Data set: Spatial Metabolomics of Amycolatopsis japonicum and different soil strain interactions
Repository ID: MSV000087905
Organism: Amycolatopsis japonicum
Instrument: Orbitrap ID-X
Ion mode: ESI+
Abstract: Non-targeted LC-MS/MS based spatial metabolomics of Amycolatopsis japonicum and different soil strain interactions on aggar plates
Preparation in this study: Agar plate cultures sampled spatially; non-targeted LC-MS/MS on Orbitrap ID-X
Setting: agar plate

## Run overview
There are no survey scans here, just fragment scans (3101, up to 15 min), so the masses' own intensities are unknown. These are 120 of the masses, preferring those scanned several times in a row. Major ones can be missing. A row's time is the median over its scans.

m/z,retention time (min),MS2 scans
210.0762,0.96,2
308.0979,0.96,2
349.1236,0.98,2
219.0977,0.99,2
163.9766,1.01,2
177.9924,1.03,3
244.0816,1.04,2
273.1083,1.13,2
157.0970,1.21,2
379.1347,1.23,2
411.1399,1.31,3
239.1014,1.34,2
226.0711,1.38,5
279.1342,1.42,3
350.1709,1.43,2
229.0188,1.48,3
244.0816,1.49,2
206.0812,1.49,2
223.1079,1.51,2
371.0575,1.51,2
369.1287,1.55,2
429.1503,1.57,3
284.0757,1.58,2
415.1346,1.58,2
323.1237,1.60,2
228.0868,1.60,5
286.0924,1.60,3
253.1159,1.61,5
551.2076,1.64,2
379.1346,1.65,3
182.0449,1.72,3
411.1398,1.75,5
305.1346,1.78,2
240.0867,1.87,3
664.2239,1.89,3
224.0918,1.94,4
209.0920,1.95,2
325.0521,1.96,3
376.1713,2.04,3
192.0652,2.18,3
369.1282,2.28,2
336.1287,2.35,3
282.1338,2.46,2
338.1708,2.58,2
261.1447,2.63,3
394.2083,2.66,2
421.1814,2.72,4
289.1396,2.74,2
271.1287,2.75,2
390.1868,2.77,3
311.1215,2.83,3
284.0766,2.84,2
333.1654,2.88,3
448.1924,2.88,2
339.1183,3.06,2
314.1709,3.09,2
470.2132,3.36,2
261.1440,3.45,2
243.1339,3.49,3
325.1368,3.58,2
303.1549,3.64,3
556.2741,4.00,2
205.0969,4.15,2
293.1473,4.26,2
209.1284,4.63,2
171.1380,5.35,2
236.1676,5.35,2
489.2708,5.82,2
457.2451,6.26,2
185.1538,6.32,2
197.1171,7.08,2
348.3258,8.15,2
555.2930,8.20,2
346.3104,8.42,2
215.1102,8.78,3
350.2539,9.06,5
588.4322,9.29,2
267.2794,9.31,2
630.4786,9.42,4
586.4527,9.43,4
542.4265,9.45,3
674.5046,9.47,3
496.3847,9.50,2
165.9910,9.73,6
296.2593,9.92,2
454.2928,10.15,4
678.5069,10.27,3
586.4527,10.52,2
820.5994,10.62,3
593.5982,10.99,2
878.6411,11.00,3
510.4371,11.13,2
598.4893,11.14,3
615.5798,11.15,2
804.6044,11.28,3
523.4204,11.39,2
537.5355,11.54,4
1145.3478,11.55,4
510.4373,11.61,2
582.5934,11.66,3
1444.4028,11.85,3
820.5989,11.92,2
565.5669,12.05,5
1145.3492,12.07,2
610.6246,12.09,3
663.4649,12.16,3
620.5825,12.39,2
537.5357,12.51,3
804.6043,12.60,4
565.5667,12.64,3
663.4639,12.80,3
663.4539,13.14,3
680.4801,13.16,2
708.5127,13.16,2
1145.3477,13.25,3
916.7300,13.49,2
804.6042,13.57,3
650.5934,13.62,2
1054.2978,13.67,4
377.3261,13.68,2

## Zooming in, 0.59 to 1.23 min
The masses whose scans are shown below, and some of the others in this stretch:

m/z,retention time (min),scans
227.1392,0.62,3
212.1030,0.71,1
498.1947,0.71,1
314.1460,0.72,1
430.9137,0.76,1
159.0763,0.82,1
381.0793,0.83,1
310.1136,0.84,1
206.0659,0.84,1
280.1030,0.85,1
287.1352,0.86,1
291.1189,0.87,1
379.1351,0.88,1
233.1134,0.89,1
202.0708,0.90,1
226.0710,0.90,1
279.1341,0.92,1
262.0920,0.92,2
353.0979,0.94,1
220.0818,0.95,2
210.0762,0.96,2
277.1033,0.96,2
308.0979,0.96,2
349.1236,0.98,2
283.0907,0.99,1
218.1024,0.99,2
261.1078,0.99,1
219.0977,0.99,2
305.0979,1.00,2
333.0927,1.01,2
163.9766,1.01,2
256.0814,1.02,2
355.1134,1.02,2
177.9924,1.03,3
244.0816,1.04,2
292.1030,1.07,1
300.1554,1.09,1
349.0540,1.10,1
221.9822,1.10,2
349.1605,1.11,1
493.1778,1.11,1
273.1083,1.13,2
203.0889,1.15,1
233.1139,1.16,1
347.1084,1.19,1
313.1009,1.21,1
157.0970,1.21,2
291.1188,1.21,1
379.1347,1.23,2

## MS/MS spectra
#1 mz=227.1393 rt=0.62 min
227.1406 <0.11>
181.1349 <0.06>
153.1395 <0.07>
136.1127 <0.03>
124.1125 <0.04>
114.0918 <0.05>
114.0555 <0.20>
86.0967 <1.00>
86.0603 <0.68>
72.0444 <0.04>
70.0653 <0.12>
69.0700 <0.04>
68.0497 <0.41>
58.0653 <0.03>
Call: Formula C11H18N2O3, ion [M+H]+. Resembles cyclo(L-Leu-L-4-Hyp) (CC(C)CC1NC(=O)C2CC(O)CN2C1=O) but not peak for peak; possibly an isomer. Compound class: Organic acids and derivatives > Carboxylic acids and derivatives.
Peak assignments:
  68.0497 C4H6N+
  86.0603 C4H8NO+
  86.0967 C5H12N+
  114.0555 C5H8NO2+
  114.0918 C6H12NO+
  136.1127 C9H14N+
  227.1406 precursor

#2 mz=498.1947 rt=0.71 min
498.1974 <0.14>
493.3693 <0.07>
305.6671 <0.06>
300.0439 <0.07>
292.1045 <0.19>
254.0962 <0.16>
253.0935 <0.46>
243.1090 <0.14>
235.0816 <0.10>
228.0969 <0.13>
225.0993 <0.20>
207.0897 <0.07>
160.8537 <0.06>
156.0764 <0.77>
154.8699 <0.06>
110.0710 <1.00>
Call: Ion formula probably C19H28N7O9+.
Ranked candidates for C19H27N7O9 [M+H]+:
  CC(=O)NCC(=O)NC(CCC(N)=O)C(=O)NC(CC(=O)O)C(=O)NC(Cc1cnc[nH]1)C(=O)O (in silico) (0.10)
  other (0.90)
Peak assignments:
  110.0710 C5H8N3+
  156.0764 C6H10N3O2+
  225.0993 C11H15NO4+•
  228.0969 C9H14N3O4+
  243.1090 C9H15N4O4+
  253.0935 C10H13N4O4+
  292.1045 C12H14N5O4+
  498.1974 precursor

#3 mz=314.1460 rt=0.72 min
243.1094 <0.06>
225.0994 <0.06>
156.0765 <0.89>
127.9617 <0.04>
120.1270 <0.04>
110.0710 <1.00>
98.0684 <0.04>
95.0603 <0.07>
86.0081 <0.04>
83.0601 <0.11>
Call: Ion C12H20N5O5+, likely [M+H]+ of C12H19N5O5; structure open.
Ranked candidates for C12H19N5O5 [M+H]+:
  CC(N)C(=O)NC(CO)C(=O)NC(Cc1cnc[nH]1)C(=O)O (0.07)
  CC(NC(=O)C(N)CO)C(=O)NC(Cc1cnc[nH]1)C(=O)O (0.06)
  CC(O)C(N)C(=O)NCC(=O)NC(Cc1cnc[nH]1)C(=O)O (0.04)
  CC(O)C(NC(=O)CN)C(=O)NC(Cc1cnc[nH]1)C(=O)O (0.04)
  NCC(=O)NC(CCO)C(=O)NC(Cc1cnc[nH]1)C(=O)O (in silico) (0.03)
  other (0.76)
Peak assignments:
  83.0601 C4H7N2+
  95.0603 C5H7N2+
  110.0710 C5H8N3+
  156.0765 C6H10N3O2+

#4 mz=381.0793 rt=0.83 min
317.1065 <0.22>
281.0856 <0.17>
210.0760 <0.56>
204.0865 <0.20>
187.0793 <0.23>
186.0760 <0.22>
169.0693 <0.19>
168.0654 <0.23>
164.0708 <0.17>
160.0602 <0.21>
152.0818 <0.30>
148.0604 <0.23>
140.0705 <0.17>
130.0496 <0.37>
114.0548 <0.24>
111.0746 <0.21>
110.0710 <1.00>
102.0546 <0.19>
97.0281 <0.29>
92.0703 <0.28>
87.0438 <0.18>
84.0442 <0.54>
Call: Low-mass fragments fit 168.0654 C8H10NO3+, 160.0602 C6H10NO4+, 152.0818 C7H10N3O+, 148.0604 C5H10NO4+, 140.0705 C7H10NO2+, 130.0496 C5H8NO3+, 114.0548 C5H8NO2+, 110.0710 C5H8N3+, 102.0546 C4H8NO2+, 97.0281 C5H5O2+, 92.0703 C3H10NO2+, 87.0438 C4H7O2+, 84.0442 C4H6NO+. Possible markers: 110.0710 (histidine immonium), 84.0442 (glutamate or glutamine fragment).

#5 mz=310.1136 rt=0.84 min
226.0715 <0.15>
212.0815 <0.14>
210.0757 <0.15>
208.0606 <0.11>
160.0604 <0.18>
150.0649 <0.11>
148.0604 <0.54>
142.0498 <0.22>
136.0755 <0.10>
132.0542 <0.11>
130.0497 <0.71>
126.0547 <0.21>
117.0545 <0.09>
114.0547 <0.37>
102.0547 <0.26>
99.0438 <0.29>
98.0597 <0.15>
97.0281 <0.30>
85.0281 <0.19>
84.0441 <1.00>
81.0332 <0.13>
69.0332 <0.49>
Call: Ion C11H20NO9+, likely [M+H]+ of C11H19NO9; structure open. Likely class: Carboxylic acids and derivatives.
Ranked candidates for C11H19NO9 [M+H]+:
  O=C(O)CCC(NCC(=O)C(O)C(O)C(O)CO)C(=O)O (0.35)
  other (0.65)
Peak assignments:
  69.0332 C4H5O+
  81.0332 C5H5O+
  84.0441 C4H6NO+
  85.0281 C4H5O2+
  97.0281 C5H5O2+
  98.0597 C5H8NO+
  99.0438 C5H7O2+
  102.0547 C4H8NO2+
  114.0547 C5H8NO2+
  117.0545 C5H9O3+
  126.0547 C6H8NO2+
  130.0497 C5H8NO3+
  136.0755 C8H10NO+
  142.0498 C6H8NO3+
  148.0604 C5H10NO4+
  160.0604 C6H10NO4+
  208.0606 C10H10NO4+
  210.0757 C10H12NO4+
  226.0715 C10H12NO5+

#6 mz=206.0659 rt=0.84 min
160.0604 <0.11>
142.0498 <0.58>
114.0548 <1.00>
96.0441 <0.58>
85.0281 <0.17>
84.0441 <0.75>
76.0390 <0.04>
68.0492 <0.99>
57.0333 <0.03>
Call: Ion C7H12NO6+, likely [M+H]+ of C7H11NO6; structure open. Likely class: Carboxylic acids and derivatives.
Ranked candidates for C7H11NO6 [M+H]+:
  2-(carboxymethylamino)pentanedioic acid, O=C(O)CCC(NCC(=O)O)C(=O)O (0.49)
  other (0.51)
Peak assignments:
  68.0492 C4H6N+
  84.0441 C4H6NO+
  85.0281 C4H5O2+
  96.0441 C5H6NO+
  114.0548 C5H8NO2+
  142.0498 C6H8NO3+
  160.0604 C6H10NO4+

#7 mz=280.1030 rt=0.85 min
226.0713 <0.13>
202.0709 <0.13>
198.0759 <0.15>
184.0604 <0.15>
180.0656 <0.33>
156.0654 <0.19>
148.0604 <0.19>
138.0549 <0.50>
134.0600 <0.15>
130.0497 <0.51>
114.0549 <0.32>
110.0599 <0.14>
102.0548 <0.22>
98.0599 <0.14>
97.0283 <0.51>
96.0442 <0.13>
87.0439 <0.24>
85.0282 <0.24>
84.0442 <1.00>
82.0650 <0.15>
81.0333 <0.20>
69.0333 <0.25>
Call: Ion C10H18NO8+, likely [M+H]+ of C10H17NO8; structure open. Likely class: Carboxylic acids and derivatives.
Peak assignments:
  69.0333 C4H5O+
  81.0333 C5H5O+
  82.0650 C5H8N+
  84.0442 C4H6NO+
  85.0282 C4H5O2+
  87.0439 C4H7O2+
  96.0442 C5H6NO+
  97.0283 C5H5O2+
  98.0599 C5H8NO+
  102.0548 C4H8NO2+
  110.0599 C6H8NO+
  114.0549 C5H8NO2+
  130.0497 C5H8NO3+
  134.0600 C8H8NO+
  138.0549 C7H8NO2+
  148.0604 C5H10NO4+
  156.0654 C7H10NO3+
  180.0656 C9H10NO3+
  184.0604 C8H10NO4+
  198.0759 C9H12NO4+
  202.0709 C8H12NO5+
  226.0713 C10H12NO5+

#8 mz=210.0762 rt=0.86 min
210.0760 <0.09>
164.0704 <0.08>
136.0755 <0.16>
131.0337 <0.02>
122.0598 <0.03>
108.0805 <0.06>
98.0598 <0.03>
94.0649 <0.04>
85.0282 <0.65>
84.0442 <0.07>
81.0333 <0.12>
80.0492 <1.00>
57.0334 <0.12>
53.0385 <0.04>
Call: Ion formula C10H12NO4+; adduct and structure open.
Peak assignments:
  53.0385 C4H5+
  57.0334 C3H5O+
  80.0492 C5H6N+
  81.0333 C5H5O+
  84.0442 C4H6NO+
  85.0282 C4H5O2+
  108.0805 C7H10N+
  136.0755 C8H10NO+
  164.0704 C9H10NO2+
  210.0760 precursor

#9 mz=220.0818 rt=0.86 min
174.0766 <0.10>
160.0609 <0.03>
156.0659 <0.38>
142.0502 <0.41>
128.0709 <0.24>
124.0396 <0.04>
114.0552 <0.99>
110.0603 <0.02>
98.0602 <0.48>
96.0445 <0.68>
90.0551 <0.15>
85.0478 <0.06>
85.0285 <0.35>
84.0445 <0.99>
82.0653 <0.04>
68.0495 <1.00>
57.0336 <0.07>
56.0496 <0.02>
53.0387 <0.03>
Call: Ion C8H14NO6+, likely [M+H]+ of C8H13NO6; structure open. Likely class: Carboxylic acids and derivatives.
Ranked candidates for C8H13NO6 [M+H]+:
  2-[(2-methoxyacetyl)amino]pentanedioic acid, COCC(=O)NC(CCC(=O)O)C(=O)O (0.37)
  other (0.63)
Peak assignments:
  57.0336 C3H5O+
  68.0495 C4H6N+
  82.0653 C5H8N+
  84.0445 C4H6NO+
  85.0285 C4H5O2+
  90.0551 C3H8NO2+
  96.0445 C5H6NO+
  98.0602 C5H8NO+
  114.0552 C5H8NO2+
  124.0396 C6H6NO2+
  128.0709 C6H10NO2+
  142.0502 C6H8NO3+
  156.0659 C7H10NO3+
  174.0766 C7H12NO4+

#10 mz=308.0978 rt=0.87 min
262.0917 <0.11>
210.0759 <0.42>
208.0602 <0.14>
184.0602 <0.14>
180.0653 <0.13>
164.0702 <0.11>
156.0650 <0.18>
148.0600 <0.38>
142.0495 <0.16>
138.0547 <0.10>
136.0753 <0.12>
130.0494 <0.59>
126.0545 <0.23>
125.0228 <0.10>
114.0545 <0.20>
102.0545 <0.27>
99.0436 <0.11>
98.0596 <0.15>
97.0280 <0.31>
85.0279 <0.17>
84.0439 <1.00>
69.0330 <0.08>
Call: Ion C11H18NO9+, likely [M+H]+ of C11H17NO9; structure open. Likely class: Carboxylic acids and derivatives.
Ranked candidates:
  O=C(O)CCC(NCC(O)C(O)C(O)C(O)C(=O)O)C(=O)O as [M+H-H2O]+ (0.07)
  O=C(O)CCC(N=CC1(O)OCC(O)C(O)C1O)C(=O)O as [M+H]+ (0.06)
  O=C(O)CCC(NCC1(O)OC(CO)C(=O)C1O)C(=O)O as [M+H]+ (in silico) (0.05)
  other (0.82)
Peak assignments:
  69.0330 C4H5O+
  84.0439 C4H6NO+
  85.0279 C4H5O2+
  97.0280 C5H5O2+
  98.0596 C5H8NO+
  99.0436 C5H7O2+
  102.0545 C4H8NO2+
  114.0545 C5H8NO2+
  125.0228 C6H5O3+
  126.0545 C6H8NO2+
  130.0494 C5H8NO3+
  136.0753 C8H10NO+
  138.0547 C7H8NO2+
  142.0495 C6H8NO3+
  148.0600 C5H10NO4+
  156.0650 C7H10NO3+
  164.0702 C9H10NO2+
  180.0653 C9H10NO3+
  184.0602 C8H10NO4+
  208.0602 C10H10NO4+
  210.0759 C10H12NO4+
  262.0917 C10H16NO7+

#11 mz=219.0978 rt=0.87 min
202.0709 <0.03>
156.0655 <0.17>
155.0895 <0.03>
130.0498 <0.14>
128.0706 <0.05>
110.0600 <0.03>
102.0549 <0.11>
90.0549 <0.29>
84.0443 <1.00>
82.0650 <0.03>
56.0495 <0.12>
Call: Neutral formula C8H14N2O5 ([M+H]+); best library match Gamma-Glutamylalanine, SMILES CC(NC(=O)CCC(N)C(=O)O)C(=O)O. No standard was run, so an isomer is possible. Compound class: Organic acids and derivatives / Carboxylic acids and derivatives.
Peak assignments:
  56.0495 C3H6N+
  82.0650 C5H8N+
  84.0443 C4H6NO+
  90.0549 C3H8NO2+
  102.0549 C4H8NO2+
  110.0600 C6H8NO+
  128.0706 C6H10NO2+
  130.0498 C5H8NO3+
  156.0655 C7H10NO3+
  202.0709 C8H12NO5+

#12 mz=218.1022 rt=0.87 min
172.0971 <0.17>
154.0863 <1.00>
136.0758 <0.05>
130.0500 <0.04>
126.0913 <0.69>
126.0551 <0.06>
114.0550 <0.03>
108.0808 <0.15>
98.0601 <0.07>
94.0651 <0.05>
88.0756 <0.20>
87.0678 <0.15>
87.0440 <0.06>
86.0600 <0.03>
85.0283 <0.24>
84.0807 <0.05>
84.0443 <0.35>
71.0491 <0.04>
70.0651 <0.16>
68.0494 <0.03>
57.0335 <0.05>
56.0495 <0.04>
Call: Ion C9H16NO5+, likely [M+H]+ of C9H15NO5; structure open. Likely class: Carboxylic acids and derivatives.
Ranked candidates for C9H15NO5 [M+H]+:
  CC(=O)C(C)NC(CCC(=O)O)C(=O)O (in silico) (0.18)
  other (0.82)
Peak assignments:
  56.0495 C3H6N+
  57.0335 C3H5O+
  70.0651 C4H8N+
  84.0443 C4H6NO+
  84.0807 C5H10N+
  85.0283 C4H5O2+
  87.0440 C4H7O2+
  88.0756 C4H10NO+
  94.0651 C6H8N+
  98.0601 C5H8NO+
  108.0808 C7H10N+
  126.0551 C6H8NO2+
  126.0913 C7H12NO+
  136.0758 C8H10NO+
  154.0863 C8H12NO2+
  172.0971 C8H14NO3+

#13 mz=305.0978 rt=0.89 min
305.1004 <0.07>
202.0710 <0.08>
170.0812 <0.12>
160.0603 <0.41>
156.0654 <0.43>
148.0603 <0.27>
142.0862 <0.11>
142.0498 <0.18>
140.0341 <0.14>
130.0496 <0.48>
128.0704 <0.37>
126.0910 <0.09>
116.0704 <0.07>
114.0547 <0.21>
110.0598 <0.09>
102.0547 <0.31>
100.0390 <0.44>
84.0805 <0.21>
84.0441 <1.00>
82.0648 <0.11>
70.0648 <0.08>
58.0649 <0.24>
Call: Ion C11H17N2O8+, likely [M+H]+ of C11H16N2O8; structure open.
Peak assignments:
  58.0649 C3H8N+
  70.0648 C4H8N+
  82.0648 C5H8N+
  84.0441 C4H6NO+
  84.0805 C5H10N+
  100.0390 C4H6NO2+
  102.0547 C4H8NO2+
  110.0598 C6H8NO+
  114.0547 C5H8NO2+
  116.0704 C5H10NO2+
  126.0910 C7H12NO+
  128.0704 C6H10NO2+
  130.0496 C5H8NO3+
  140.0341 C6H6NO3+
  142.0498 C6H8NO3+
  142.0862 C7H12NO2+
  148.0603 C5H10NO4+
  156.0654 C7H10NO3+
  160.0603 C6H10NO4+
  170.0812 C8H12NO3+
  202.0710 C8H12NO5+
  305.1004 precursor

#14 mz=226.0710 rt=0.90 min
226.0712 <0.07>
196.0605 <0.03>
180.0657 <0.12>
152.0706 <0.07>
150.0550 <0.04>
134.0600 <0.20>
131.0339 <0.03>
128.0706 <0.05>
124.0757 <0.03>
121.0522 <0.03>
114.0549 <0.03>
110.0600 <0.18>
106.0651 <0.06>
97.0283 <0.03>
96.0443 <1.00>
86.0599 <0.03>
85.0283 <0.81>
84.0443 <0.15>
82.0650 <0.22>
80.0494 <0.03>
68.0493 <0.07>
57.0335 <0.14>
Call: Ion formula C10H12NO5+; adduct and structure open.
Peak assignments:
  57.0335 C3H5O+
  68.0493 C4H6N+
  82.0650 C5H8N+
  84.0443 C4H6NO+
  85.0283 C4H5O2+
  96.0443 C5H6NO+
  106.0651 C7H8N+
  110.0600 C6H8NO+
  128.0706 C6H10NO2+
  134.0600 C8H8NO+
  152.0706 C8H10NO2+
  180.0657 C9H10NO3+
  226.0712 precursor

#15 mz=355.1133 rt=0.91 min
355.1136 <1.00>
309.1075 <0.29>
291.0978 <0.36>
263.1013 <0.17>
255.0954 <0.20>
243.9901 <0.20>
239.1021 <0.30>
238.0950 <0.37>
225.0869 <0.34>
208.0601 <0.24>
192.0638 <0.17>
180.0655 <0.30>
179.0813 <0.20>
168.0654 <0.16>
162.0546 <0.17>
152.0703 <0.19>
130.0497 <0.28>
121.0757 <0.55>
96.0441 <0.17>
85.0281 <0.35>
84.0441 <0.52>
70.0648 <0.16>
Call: Ion formula probably C15H19N2O8+.
Peak assignments:
  70.0648 C4H8N+
  84.0441 C4H6NO+
  85.0281 C4H5O2+
  96.0441 C5H6NO+
  121.0757 C7H9N2+
  130.0497 C5H8NO3+
  152.0703 C8H10NO2+
  162.0546 C9H8NO2+
  168.0654 C8H10NO3+
  179.0813 C9H11N2O2+
  180.0655 C9H10NO3+
  208.0601 C10H10NO4+
  225.0869 C10H13N2O4+
  238.0950 C11H14N2O4+•
  239.1021 C11H15N2O4+
  263.1013 C13H15N2O4+
  291.0978 C14H15N2O5+
  309.1075 C14H17N2O6+
  355.1136 precursor

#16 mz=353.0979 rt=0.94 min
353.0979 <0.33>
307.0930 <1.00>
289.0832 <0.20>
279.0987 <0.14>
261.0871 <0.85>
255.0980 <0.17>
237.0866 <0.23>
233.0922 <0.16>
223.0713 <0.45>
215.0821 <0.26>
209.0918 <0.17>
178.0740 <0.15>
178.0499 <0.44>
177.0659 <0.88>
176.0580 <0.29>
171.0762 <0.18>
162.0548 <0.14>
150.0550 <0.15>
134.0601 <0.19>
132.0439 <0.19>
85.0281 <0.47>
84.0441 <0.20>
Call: Ion formula C15H17N2O8+; adduct and structure open.
Peak assignments:
  84.0441 C4H6NO+
  85.0281 C4H5O2+
  132.0439 C8H6NO+
  134.0601 C8H8NO+
  150.0550 C8H8NO2+
  162.0548 C9H8NO2+
  171.0762 C7H11N2O3+
  176.0580 C9H8N2O2+•
  177.0659 C9H9N2O2+
  178.0499 C9H8NO3+
  178.0740 C9H10N2O2+•
  209.0918 C10H13N2O3+
  215.0821 C12H11N2O2+
  223.0713 C10H11N2O4+
  233.0922 C12H13N2O3+
  237.0866 C11H13N2O4+
  255.0980 C11H15N2O5+
  261.0871 C13H13N2O4+
  307.0930 C14H15N2O6+
  353.0979 precursor

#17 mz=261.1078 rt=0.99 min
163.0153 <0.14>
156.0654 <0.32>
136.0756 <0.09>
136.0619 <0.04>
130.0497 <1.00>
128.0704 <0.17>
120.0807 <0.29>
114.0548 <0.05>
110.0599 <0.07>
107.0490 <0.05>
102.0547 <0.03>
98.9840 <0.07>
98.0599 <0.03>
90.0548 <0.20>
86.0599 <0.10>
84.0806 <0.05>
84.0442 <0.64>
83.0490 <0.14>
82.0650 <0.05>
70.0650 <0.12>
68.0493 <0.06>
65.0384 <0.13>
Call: Ion C10H17N2O6+, likely [M+H]+ of C10H16N2O6; structure open. Likely class: Carboxylic acids and derivatives.
Ranked candidates for C10H16N2O6 [M+H]+:
  CC(=O)NC(CCC(=O)NC(C)C(=O)O)C(=O)O (in silico) (0.18)
  other (0.82)
Peak assignments:
  65.0384 C5H5+
  68.0493 C4H6N+
  70.0650 C4H8N+
  82.0650 C5H8N+
  83.0490 C5H7O+
  84.0442 C4H6NO+
  84.0806 C5H10N+
  86.0599 C4H8NO+
  90.0548 C3H8NO2+
  107.0490 C7H7O+
  110.0599 C6H8NO+
  114.0548 C5H8NO2+
  120.0807 C8H10N+
  128.0704 C6H10NO2+
  130.0497 C5H8NO3+
  136.0756 C8H10NO+
  156.0654 C7H10NO3+

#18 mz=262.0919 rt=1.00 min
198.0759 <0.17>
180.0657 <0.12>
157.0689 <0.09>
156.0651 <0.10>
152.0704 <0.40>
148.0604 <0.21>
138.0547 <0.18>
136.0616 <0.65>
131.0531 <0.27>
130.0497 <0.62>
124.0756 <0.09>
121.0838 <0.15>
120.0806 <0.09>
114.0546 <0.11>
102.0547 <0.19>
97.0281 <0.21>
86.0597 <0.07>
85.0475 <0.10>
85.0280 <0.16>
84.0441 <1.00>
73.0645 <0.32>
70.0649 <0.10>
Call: Elutes with scan 7, and the two masses fit one molecule, C10H17NO8, as [M+H]+ there and [M+H-H2O]+ here. So this ion is probably C10H16NO7+.
Peak assignments:
  70.0649 C4H8N+
  73.0645 C4H9O+
  84.0441 C4H6NO+
  85.0280 C4H5O2+
  86.0597 C4H8NO+
  97.0281 C5H5O2+
  102.0547 C4H8NO2+
  114.0546 C5H8NO2+
  120.0806 C8H10N+
  124.0756 C7H10NO+
  130.0497 C5H8NO3+
  138.0547 C7H8NO2+
  148.0604 C5H10NO4+
  152.0704 C8H10NO2+
  156.0651 C7H10NO3+
  180.0657 C9H10NO3+
  198.0759 C9H12NO4+

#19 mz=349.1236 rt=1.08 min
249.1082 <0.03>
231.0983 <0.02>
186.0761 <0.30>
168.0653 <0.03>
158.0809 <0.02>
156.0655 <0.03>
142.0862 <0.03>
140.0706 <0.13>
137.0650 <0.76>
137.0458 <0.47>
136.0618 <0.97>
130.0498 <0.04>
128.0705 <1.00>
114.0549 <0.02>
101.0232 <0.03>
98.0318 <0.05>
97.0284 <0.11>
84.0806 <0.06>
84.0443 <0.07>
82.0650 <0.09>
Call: Ion formula C13H21N2O9+; adduct and structure open. A better scan would help confirm this.

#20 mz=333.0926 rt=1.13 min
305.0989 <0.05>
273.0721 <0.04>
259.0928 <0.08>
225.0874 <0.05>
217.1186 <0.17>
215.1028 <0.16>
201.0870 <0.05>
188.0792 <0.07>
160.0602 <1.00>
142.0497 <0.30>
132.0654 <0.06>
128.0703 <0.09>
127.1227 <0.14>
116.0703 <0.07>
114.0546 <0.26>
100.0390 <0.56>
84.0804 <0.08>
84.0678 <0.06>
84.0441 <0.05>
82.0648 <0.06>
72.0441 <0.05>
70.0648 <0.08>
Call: Ion C12H17N2O9+, likely [M+H]+ of C12H16N2O9; structure open.
Ranked candidates for C12H16N2O9 [M+H]+:
  O=C(O)CC(C(=O)O)N1CCN(C(CC(=O)O)C(=O)O)C(=O)C1 (in silico) (0.20)
  other (0.80)
Peak assignments:
  70.0648 C4H8N+
  72.0441 C3H6NO+
  82.0648 C5H8N+
  84.0441 C4H6NO+
  84.0804 C5H10N+
  100.0390 C4H6NO2+
  114.0546 C5H8NO2+
  116.0703 C5H10NO2+
  128.0703 C6H10NO2+
  132.0654 C5H10NO3+
  142.0497 C6H8NO3+
  160.0602 C6H10NO4+
  201.0870 C8H13N2O4+
  215.1028 C9H15N2O4+
  217.1186 C9H17N2O4+
  225.0874 C10H13N2O4+
  259.0928 C10H15N2O6+
  273.0721 C10H13N2O7+

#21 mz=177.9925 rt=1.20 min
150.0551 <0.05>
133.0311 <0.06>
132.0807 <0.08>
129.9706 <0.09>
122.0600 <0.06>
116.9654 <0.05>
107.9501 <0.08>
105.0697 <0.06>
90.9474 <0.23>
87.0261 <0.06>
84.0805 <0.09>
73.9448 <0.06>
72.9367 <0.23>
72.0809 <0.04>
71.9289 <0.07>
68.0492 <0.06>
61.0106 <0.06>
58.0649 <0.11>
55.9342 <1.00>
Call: Likely inorganic or metal-containing ion.

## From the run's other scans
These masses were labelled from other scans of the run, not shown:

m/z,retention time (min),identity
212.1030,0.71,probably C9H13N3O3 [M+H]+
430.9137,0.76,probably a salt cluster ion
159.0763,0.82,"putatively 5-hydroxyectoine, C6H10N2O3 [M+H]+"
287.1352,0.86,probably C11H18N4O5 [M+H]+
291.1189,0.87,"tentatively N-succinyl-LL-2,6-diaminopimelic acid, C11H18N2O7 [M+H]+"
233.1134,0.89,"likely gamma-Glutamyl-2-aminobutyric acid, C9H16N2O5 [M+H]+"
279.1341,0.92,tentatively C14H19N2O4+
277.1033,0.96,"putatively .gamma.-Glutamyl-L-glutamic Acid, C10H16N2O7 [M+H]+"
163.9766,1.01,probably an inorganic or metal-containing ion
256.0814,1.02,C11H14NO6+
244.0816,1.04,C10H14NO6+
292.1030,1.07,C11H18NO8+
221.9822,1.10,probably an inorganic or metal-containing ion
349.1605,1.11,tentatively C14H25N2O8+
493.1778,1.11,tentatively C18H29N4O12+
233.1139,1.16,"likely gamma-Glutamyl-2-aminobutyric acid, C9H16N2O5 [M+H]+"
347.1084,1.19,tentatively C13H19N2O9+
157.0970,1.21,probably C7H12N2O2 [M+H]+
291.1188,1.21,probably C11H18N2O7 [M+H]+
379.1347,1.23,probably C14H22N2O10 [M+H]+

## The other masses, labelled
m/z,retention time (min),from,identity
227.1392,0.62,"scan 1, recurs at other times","tentatively cyclo(L-Leu-L-4-Hyp) or an isomer, C11H18N2O3 [M+H]+ (perhaps background, or a peak's tail)"
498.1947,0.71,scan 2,tentatively C19H28N7O9+
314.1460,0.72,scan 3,probably C12H19N5O5 [M+H]+
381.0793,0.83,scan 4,unknown
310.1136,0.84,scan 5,probably C11H19NO9 [M+H]+
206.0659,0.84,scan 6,probably C7H11NO6 [M+H]+
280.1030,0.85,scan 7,probably C10H17NO8 [M+H]+
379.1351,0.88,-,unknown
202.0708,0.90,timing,probably [M+H-H2O]+ of the molecule that gives 220.0818 (C8H13NO6)
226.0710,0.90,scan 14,C10H12NO5+
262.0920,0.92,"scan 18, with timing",probably [M+H-H2O]+ of the molecule that gives 280.1030 (C10H17NO8)
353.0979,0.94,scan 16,C15H17N2O8+
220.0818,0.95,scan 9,probably C8H13NO6 [M+H]+
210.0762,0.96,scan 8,C10H12NO4+
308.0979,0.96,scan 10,probably C11H17NO9 [M+H]+
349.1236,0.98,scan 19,probably C13H21N2O9+
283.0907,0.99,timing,probably [M+Na]+ of the molecule that gives 261.1078 (C10H16N2O6)
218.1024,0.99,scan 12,probably C9H15NO5 [M+H]+
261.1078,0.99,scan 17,probably C10H16N2O6 [M+H]+
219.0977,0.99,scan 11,"putatively Gamma-Glutamylalanine, C8H14N2O5 [M+H]+"
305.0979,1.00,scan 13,probably C11H16N2O8 [M+H]+
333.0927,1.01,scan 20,probably C12H16N2O9 [M+H]+
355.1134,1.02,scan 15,tentatively C15H19N2O8+
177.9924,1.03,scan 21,probably an inorganic or metal-containing ion
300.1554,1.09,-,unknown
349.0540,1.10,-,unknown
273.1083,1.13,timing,probably [M+H-H2O]+ of the molecule that gives 291.1188 (C11H18N2O7)
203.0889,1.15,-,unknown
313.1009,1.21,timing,probably [M+Na]+ of the molecule that gives 291.1188 (C11H18N2O7)

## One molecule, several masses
- At 0.85 min, 2 masses probably come from one molecule, C10H17NO8: 280.1030 [M+H]+ and 262.0920 [M+H-H2O]+.
- At 0.95 min, 2 masses probably come from one molecule, C8H13NO6: 220.0818 [M+H]+ and 202.0708 [M+H-H2O]+.
- At 0.99 min, 2 masses probably come from one molecule, C10H16N2O6: 261.1078 [M+H]+ and 283.0907 [M+Na]+.
- At 1.21 min, 3 masses probably come from one molecule, C11H18N2O7: 291.1188 [M+H]+, 313.1009 [M+Na]+ and 273.1083 [M+H-H2O]+.